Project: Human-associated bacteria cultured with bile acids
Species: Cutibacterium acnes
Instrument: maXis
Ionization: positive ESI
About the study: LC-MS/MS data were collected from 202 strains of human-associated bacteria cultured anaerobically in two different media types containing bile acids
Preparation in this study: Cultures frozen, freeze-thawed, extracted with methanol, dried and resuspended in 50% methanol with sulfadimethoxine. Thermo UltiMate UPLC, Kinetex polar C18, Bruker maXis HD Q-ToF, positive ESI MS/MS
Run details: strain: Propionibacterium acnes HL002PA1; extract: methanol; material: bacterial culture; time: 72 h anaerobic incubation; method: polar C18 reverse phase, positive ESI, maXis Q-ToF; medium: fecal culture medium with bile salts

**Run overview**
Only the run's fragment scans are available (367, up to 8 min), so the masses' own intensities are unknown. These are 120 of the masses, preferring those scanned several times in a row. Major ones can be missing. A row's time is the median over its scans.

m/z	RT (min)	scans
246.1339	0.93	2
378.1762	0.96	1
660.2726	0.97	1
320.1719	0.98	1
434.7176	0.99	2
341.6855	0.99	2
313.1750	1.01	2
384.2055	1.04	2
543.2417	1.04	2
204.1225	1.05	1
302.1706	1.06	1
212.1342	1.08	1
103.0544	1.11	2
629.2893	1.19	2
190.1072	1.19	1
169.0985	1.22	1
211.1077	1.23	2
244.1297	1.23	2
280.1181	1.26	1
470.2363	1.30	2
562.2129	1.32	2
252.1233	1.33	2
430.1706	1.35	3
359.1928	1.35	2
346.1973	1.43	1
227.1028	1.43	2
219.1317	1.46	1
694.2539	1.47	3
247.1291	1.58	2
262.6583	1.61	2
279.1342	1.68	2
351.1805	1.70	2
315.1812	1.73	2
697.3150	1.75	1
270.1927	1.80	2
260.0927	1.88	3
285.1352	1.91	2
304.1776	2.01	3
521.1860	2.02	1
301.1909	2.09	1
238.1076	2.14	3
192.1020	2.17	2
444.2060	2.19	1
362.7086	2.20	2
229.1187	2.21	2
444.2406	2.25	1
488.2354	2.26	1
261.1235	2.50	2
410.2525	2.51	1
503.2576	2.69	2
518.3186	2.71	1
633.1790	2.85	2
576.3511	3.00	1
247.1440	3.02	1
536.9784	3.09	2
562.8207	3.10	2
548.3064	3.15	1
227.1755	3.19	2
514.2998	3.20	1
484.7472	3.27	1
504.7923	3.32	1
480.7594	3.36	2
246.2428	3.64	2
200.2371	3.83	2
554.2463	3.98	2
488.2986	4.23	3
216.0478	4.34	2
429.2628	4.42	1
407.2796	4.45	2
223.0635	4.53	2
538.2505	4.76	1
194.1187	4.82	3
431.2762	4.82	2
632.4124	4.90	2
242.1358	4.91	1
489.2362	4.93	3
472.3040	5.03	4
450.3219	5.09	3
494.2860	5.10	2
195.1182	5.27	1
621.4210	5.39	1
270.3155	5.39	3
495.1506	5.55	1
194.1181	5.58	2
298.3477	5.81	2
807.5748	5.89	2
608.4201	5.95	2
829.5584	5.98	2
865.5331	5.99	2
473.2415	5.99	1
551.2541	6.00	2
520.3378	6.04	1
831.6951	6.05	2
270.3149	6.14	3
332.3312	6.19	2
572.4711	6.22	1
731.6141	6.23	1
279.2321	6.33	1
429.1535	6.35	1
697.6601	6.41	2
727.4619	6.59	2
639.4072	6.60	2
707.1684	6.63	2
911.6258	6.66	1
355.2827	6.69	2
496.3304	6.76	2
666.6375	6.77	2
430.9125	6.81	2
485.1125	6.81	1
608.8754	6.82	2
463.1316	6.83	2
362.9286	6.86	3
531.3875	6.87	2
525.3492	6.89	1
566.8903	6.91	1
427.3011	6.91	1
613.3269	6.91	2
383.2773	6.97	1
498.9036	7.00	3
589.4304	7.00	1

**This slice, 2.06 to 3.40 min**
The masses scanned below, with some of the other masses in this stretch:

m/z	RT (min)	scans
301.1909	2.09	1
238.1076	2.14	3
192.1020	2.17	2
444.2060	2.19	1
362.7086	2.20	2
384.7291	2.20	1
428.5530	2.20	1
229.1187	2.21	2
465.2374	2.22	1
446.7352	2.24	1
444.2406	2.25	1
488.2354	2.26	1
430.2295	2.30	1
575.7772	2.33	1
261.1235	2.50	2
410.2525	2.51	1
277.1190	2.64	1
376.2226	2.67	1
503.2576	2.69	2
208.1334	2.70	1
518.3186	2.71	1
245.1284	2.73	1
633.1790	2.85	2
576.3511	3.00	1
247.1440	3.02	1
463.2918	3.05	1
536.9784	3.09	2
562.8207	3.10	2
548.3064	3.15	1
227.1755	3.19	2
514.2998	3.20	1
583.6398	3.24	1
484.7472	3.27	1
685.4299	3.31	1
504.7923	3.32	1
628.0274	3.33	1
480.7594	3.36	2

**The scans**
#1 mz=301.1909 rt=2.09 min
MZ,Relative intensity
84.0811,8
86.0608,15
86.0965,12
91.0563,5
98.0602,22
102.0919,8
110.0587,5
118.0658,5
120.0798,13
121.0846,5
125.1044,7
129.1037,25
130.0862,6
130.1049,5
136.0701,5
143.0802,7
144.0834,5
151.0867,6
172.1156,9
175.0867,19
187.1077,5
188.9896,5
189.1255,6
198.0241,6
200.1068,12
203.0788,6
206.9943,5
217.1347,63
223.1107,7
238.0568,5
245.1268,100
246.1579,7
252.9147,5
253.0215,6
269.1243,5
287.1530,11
Small ions: 118.0658 C8H8N+, 102.0919 C5H12NO+, 98.0602 C5H8NO+, 86.0965 C5H12N+, 86.0608 C4H8NO+, 84.0811 C5H10N+.

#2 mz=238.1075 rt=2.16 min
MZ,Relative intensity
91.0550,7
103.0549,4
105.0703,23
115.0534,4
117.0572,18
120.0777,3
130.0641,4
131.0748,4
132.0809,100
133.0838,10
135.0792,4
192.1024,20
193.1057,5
[M+H]+ of C12H15NO4; a weak lead is 2-[(2-methoxyacetyl)amino]-3-phenylpropanoic acid, COCC(=O)NC(Cc1ccccc1)C(=O)O or something close to it. Confidence 0.51. Likely class: Carboxylic acids and derivatives.
Ranked candidates for C12H15NO4 [M+H]+: 2-[(2-methoxyacetyl)amino]-3-phenylpropanoic acid, COCC(=O)NC(Cc1ccccc1)C(=O)O, p=34% | N-lactoyl-phenylalanine, CC(O)C(=O)NC(Cc1ccccc1)C(=O)O, p=5% | none of these, p=61%
Fragment ions: m/z 91.0550 C7H7+ | m/z 103.0549 C8H7+ | m/z 105.0703 C8H9+ | m/z 115.0534 C9H7+ | m/z 117.0572 C8H7N+• | m/z 132.0809 C9H10N+ | m/z 192.1024 C11H14NO2+ loss of CH2O2

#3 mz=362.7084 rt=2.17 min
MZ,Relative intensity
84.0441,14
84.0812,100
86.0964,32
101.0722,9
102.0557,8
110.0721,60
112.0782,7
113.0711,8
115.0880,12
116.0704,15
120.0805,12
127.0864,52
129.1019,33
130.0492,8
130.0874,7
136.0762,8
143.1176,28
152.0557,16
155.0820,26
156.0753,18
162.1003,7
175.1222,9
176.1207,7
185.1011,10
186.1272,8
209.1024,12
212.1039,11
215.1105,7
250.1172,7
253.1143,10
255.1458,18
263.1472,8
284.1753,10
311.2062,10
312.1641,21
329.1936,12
Small ions: 136.0762 C8H10NO+, 130.0492 C5H8NO3+, 120.0805 C8H10N+, 116.0704 C5H10NO2+, 113.0711 C5H9N2O+, 102.0557 C4H8NO2+, 86.0964 C5H12N+, 84.0812 C5H10N+, 84.0441 C4H6NO+.

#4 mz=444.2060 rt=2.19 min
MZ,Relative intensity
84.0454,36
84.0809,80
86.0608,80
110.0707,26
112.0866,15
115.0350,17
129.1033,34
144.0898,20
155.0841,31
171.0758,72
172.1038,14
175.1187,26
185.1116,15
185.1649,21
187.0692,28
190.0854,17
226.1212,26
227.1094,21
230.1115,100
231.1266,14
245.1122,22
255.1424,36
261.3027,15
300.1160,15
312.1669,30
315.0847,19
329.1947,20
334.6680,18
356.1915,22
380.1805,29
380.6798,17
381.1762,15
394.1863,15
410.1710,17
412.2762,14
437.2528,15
Small ions: 171.0758 C7H11N2O3+, 112.0866 C5H10N3+, 110.0707 C5H8N3+, 86.0608 C4H8NO+, 84.0809 C5H10N+.

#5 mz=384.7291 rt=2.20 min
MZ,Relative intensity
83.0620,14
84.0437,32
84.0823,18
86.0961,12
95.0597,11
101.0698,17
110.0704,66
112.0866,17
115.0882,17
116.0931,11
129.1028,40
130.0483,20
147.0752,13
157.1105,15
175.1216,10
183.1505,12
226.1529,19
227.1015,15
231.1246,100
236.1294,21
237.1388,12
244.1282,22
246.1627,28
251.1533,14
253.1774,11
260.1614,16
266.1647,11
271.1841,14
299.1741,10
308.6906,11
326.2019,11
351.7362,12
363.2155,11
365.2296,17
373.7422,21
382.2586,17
Small ions: 129.1028 C6H13N2O+, 112.0866 C5H10N3+, 110.0704 C5H8N3+, 95.0597 C5H7N2+, 86.0961 C5H12N+, 84.0437 C4H6NO+.

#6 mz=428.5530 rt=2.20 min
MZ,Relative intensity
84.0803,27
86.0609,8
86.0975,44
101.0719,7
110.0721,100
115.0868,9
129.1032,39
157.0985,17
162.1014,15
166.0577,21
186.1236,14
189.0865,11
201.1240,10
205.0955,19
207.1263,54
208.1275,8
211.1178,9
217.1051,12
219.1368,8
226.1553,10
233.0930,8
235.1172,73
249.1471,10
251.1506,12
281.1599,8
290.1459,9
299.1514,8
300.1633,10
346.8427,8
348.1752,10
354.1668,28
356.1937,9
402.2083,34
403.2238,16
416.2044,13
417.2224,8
Small ions: 129.1032 C6H13N2O+, 115.0868 C5H11N2O+, 86.0609 C4H8NO+, 84.0803 C5H10N+.

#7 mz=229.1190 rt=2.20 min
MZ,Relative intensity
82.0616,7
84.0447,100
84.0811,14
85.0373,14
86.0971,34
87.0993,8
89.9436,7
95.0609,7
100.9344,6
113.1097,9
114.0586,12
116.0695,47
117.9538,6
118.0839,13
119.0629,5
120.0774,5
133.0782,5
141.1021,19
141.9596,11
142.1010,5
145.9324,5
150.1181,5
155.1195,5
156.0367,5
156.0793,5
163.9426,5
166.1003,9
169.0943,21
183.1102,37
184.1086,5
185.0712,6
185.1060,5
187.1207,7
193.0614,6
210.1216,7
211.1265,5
Likely formula C10H16N2O4 ([M+H]+, ion C10H17N2O4+). Confidence 0.82. Likely class: Carboxylic acids and derivatives.
Ranked candidates for C10H16N2O4 [M+H]+: Pyroglutamylvaline, CC(C)C(NC(=O)C1CCC(=O)N1)C(=O)O, p=23% | none of these, p=77%
Fragment ions: m/z 84.0447 C4H6NO+ | m/z 84.0811 C5H10N+ | m/z 86.0971 C5H12N+ | m/z 95.0609 C5H7N2+ | m/z 141.1021 C7H13N2O+ loss of C3H4O3

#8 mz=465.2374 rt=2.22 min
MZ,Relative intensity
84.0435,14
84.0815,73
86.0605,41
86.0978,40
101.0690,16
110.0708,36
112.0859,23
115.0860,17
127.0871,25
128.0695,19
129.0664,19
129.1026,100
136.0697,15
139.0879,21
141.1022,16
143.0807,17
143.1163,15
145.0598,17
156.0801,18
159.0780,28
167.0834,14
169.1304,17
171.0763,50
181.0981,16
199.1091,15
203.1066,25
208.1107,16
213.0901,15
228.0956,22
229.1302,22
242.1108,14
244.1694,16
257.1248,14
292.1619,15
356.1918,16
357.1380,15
Small ions: 171.0763 C7H11N2O3+, 156.0801 C11H10N+, 145.0598 C5H9N2O3+, 143.0807 C6H11N2O2+, 129.1026 C6H13N2O+, 127.0871 C6H11N2O+, 115.0860 C5H11N2O+, 110.0708 C5H8N3+, 86.0605 C4H8NO+, 84.0815 C5H10N+, 84.0435 C4H6NO+.

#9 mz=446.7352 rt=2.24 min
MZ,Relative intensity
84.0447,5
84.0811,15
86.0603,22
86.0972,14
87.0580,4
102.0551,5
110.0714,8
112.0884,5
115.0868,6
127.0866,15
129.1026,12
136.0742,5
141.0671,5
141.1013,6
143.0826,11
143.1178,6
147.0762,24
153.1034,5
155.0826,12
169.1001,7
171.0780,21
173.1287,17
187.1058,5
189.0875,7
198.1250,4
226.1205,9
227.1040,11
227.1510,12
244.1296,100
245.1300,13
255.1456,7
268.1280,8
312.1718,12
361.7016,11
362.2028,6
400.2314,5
Small ions: 147.0762 C5H11N2O3+, 129.1026 C6H13N2O+, 115.0868 C5H11N2O+, 102.0551 C4H8NO2+, 86.0972 C5H12N+, 86.0603 C4H8NO+, 84.0811 C5H10N+.

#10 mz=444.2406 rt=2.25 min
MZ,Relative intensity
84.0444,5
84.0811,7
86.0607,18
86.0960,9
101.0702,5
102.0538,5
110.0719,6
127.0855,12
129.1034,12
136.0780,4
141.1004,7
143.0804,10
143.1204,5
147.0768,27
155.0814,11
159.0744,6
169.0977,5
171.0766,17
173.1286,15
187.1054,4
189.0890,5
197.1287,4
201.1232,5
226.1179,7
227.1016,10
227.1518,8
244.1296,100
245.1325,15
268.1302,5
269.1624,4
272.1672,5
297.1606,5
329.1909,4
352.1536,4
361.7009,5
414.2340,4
Small ions: 101.0702 C4H9N2O+, 86.0960 C5H12N+, 86.0607 C4H8NO+, 84.0811 C5H10N+.

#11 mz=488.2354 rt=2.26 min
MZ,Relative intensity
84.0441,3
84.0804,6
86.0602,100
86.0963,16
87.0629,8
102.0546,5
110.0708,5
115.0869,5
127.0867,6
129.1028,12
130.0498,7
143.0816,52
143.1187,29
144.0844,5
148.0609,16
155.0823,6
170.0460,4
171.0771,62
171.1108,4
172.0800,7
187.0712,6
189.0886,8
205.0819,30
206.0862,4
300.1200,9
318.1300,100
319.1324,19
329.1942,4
[M+H]+ of C20H33N5O9; a weak lead is CC(C)CC(NC(=O)CN)C(=O)N1CC(O)CC1C(=O)NCC(=O)NC(CCC(=O)O)C(=O)O or something close to it. Confidence 0.51.
Ranked candidates for C20H33N5O9 [M+H]+: CC(C)CC(NC(=O)CN)C(=O)N1CC(O)CC1C(=O)NCC(=O)NC(CCC(=O)O)C(=O)O, p=41% | CCC(C)C(NC(=O)CN)C(=O)N1CC(O)CC1C(=O)NCC(=O)NC(CCC(=O)O)C(=O)O (in silico), p=4% | none of these, p=55%
Fragment ions: m/z 84.0804 C5H10N+ | m/z 86.0602 C4H8NO+ | m/z 86.0963 C5H12N+ | m/z 102.0546 C4H8NO2+ | m/z 110.0708 C5H8N3+ | m/z 115.0869 C5H11N2O+ | m/z 127.0867 C6H11N2O+ | m/z 129.1028 C6H13N2O+ | m/z 130.0498 C5H8NO3+ | m/z 143.0816 C6H11N2O2+ | m/z 143.1187 C7H15N2O+ | m/z 155.0823 C7H11N2O2+ | m/z 171.0771 C7H11N2O3+ | m/z 187.0712 C7H11N2O4+ | m/z 205.0819 C7H13N2O5+ | m/z 300.1200 C12H18N3O6+ | m/z 318.1300 C12H20N3O7+

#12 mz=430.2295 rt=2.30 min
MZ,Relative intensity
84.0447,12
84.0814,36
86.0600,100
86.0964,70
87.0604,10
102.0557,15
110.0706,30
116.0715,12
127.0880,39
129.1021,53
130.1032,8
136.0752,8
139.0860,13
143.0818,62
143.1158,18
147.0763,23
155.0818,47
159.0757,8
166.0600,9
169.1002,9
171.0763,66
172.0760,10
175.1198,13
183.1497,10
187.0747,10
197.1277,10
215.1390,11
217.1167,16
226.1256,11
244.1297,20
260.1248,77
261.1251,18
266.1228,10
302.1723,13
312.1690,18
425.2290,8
Best ion formula, uncertain: C18H32N5O7+. Confidence 0.58.
Fragment ions: m/z 84.0447 C4H6NO+ | m/z 84.0814 C5H10N+ | m/z 86.0600 C4H8NO+ | m/z 86.0964 C5H12N+ | m/z 102.0557 C4H8NO2+ | m/z 110.0706 C5H8N3+ | m/z 116.0715 C5H10NO2+ | m/z 129.1021 C6H13N2O+ | m/z 136.0752 C8H10NO+ | m/z 139.0860 C7H11N2O+ | m/z 143.0818 C6H11N2O2+ | m/z 147.0763 C5H11N2O3+ | m/z 155.0818 C7H11N2O2+ | m/z 159.0757 C6H11N2O3+ | m/z 169.1002 C13H13+ | m/z 171.0763 C7H11N2O3+ | m/z 172.0760 C11H10NO+ | m/z 175.1198 C6H15N4O2+ | m/z 183.1497 C10H19N2O+ | m/z 187.0747 C12H11O2+ | m/z 197.1277 C10H17N2O2+ | m/z 215.1390 C10H19N2O3+ | m/z 244.1297 C10H18N3O4+ | m/z 260.1248 C10H18N3O5+ | m/z 266.1228 C10H20NO7+ | m/z 312.1690 C15H24N2O5+•

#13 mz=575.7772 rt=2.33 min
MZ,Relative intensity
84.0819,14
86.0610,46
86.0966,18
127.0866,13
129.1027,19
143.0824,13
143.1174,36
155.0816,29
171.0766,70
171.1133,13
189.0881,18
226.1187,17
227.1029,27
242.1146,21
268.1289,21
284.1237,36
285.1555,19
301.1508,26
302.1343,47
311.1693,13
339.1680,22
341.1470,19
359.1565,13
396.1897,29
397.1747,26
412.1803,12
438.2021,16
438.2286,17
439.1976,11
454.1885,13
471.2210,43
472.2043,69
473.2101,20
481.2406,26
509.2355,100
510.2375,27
Small ions: 155.0816 C7H11N2O2+, 129.1027 C6H13N2O+, 86.0966 C5H12N+, 86.0610 C4H8NO+.

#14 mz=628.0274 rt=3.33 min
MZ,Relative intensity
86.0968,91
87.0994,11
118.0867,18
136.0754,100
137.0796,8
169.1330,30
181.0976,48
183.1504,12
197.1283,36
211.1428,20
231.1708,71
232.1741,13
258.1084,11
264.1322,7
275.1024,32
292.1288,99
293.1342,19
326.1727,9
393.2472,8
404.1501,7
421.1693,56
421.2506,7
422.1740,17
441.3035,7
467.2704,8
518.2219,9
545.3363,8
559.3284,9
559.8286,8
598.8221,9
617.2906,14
Small ions: 118.0867 C5H12NO2+, 86.0968 C5H12N+.

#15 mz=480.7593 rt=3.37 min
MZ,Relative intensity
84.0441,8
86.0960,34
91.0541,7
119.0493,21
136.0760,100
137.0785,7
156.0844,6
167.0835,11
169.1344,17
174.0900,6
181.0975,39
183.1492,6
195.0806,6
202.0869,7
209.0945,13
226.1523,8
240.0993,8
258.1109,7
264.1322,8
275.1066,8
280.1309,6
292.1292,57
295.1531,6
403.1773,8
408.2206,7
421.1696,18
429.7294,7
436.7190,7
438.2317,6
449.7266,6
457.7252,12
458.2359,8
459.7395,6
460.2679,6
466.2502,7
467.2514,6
Small ions: 169.1344 C9H17N2O+, 136.0760 C8H10NO+, 91.0541 C7H7+, 86.0960 C5H12N+, 84.0441 C4H6NO+.

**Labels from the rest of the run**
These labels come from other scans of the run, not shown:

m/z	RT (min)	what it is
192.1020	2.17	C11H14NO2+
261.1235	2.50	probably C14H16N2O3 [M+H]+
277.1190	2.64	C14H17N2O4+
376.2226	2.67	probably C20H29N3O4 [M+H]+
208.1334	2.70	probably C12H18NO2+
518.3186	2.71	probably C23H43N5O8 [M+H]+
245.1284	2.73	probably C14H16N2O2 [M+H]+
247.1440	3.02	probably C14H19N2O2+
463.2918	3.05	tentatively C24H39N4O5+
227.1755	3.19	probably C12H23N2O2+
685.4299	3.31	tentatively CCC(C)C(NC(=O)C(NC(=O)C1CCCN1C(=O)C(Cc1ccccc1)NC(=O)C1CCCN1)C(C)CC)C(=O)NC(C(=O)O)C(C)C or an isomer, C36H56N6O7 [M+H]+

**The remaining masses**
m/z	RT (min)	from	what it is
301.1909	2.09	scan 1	unknown
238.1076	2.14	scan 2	tentatively 2-[(2-methoxyacetyl)amino]-3-phenylpropanoic acid or an isomer, C12H15NO4 [M+H]+
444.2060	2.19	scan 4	unknown
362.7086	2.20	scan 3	unknown
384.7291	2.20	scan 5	unknown
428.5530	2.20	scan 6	unknown
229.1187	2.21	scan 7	probably C10H16N2O4 [M+H]+
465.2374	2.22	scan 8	unknown
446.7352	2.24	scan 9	unknown
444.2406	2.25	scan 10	unknown
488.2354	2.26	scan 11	tentatively CC(C)CC(NC(=O)CN)C(=O)N1CC(O)CC1C(=O)NCC(=O)NC(CCC(=O)O)C(=O)O or an isomer, C20H33N5O9 [M+H]+
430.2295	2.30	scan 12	tentatively C18H32N5O7+
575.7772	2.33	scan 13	unknown
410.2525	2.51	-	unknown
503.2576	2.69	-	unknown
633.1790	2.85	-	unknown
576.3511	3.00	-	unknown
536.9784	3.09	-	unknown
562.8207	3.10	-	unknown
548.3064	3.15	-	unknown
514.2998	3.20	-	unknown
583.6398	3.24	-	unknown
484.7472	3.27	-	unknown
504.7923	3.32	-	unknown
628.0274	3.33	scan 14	unknown
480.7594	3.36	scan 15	unknown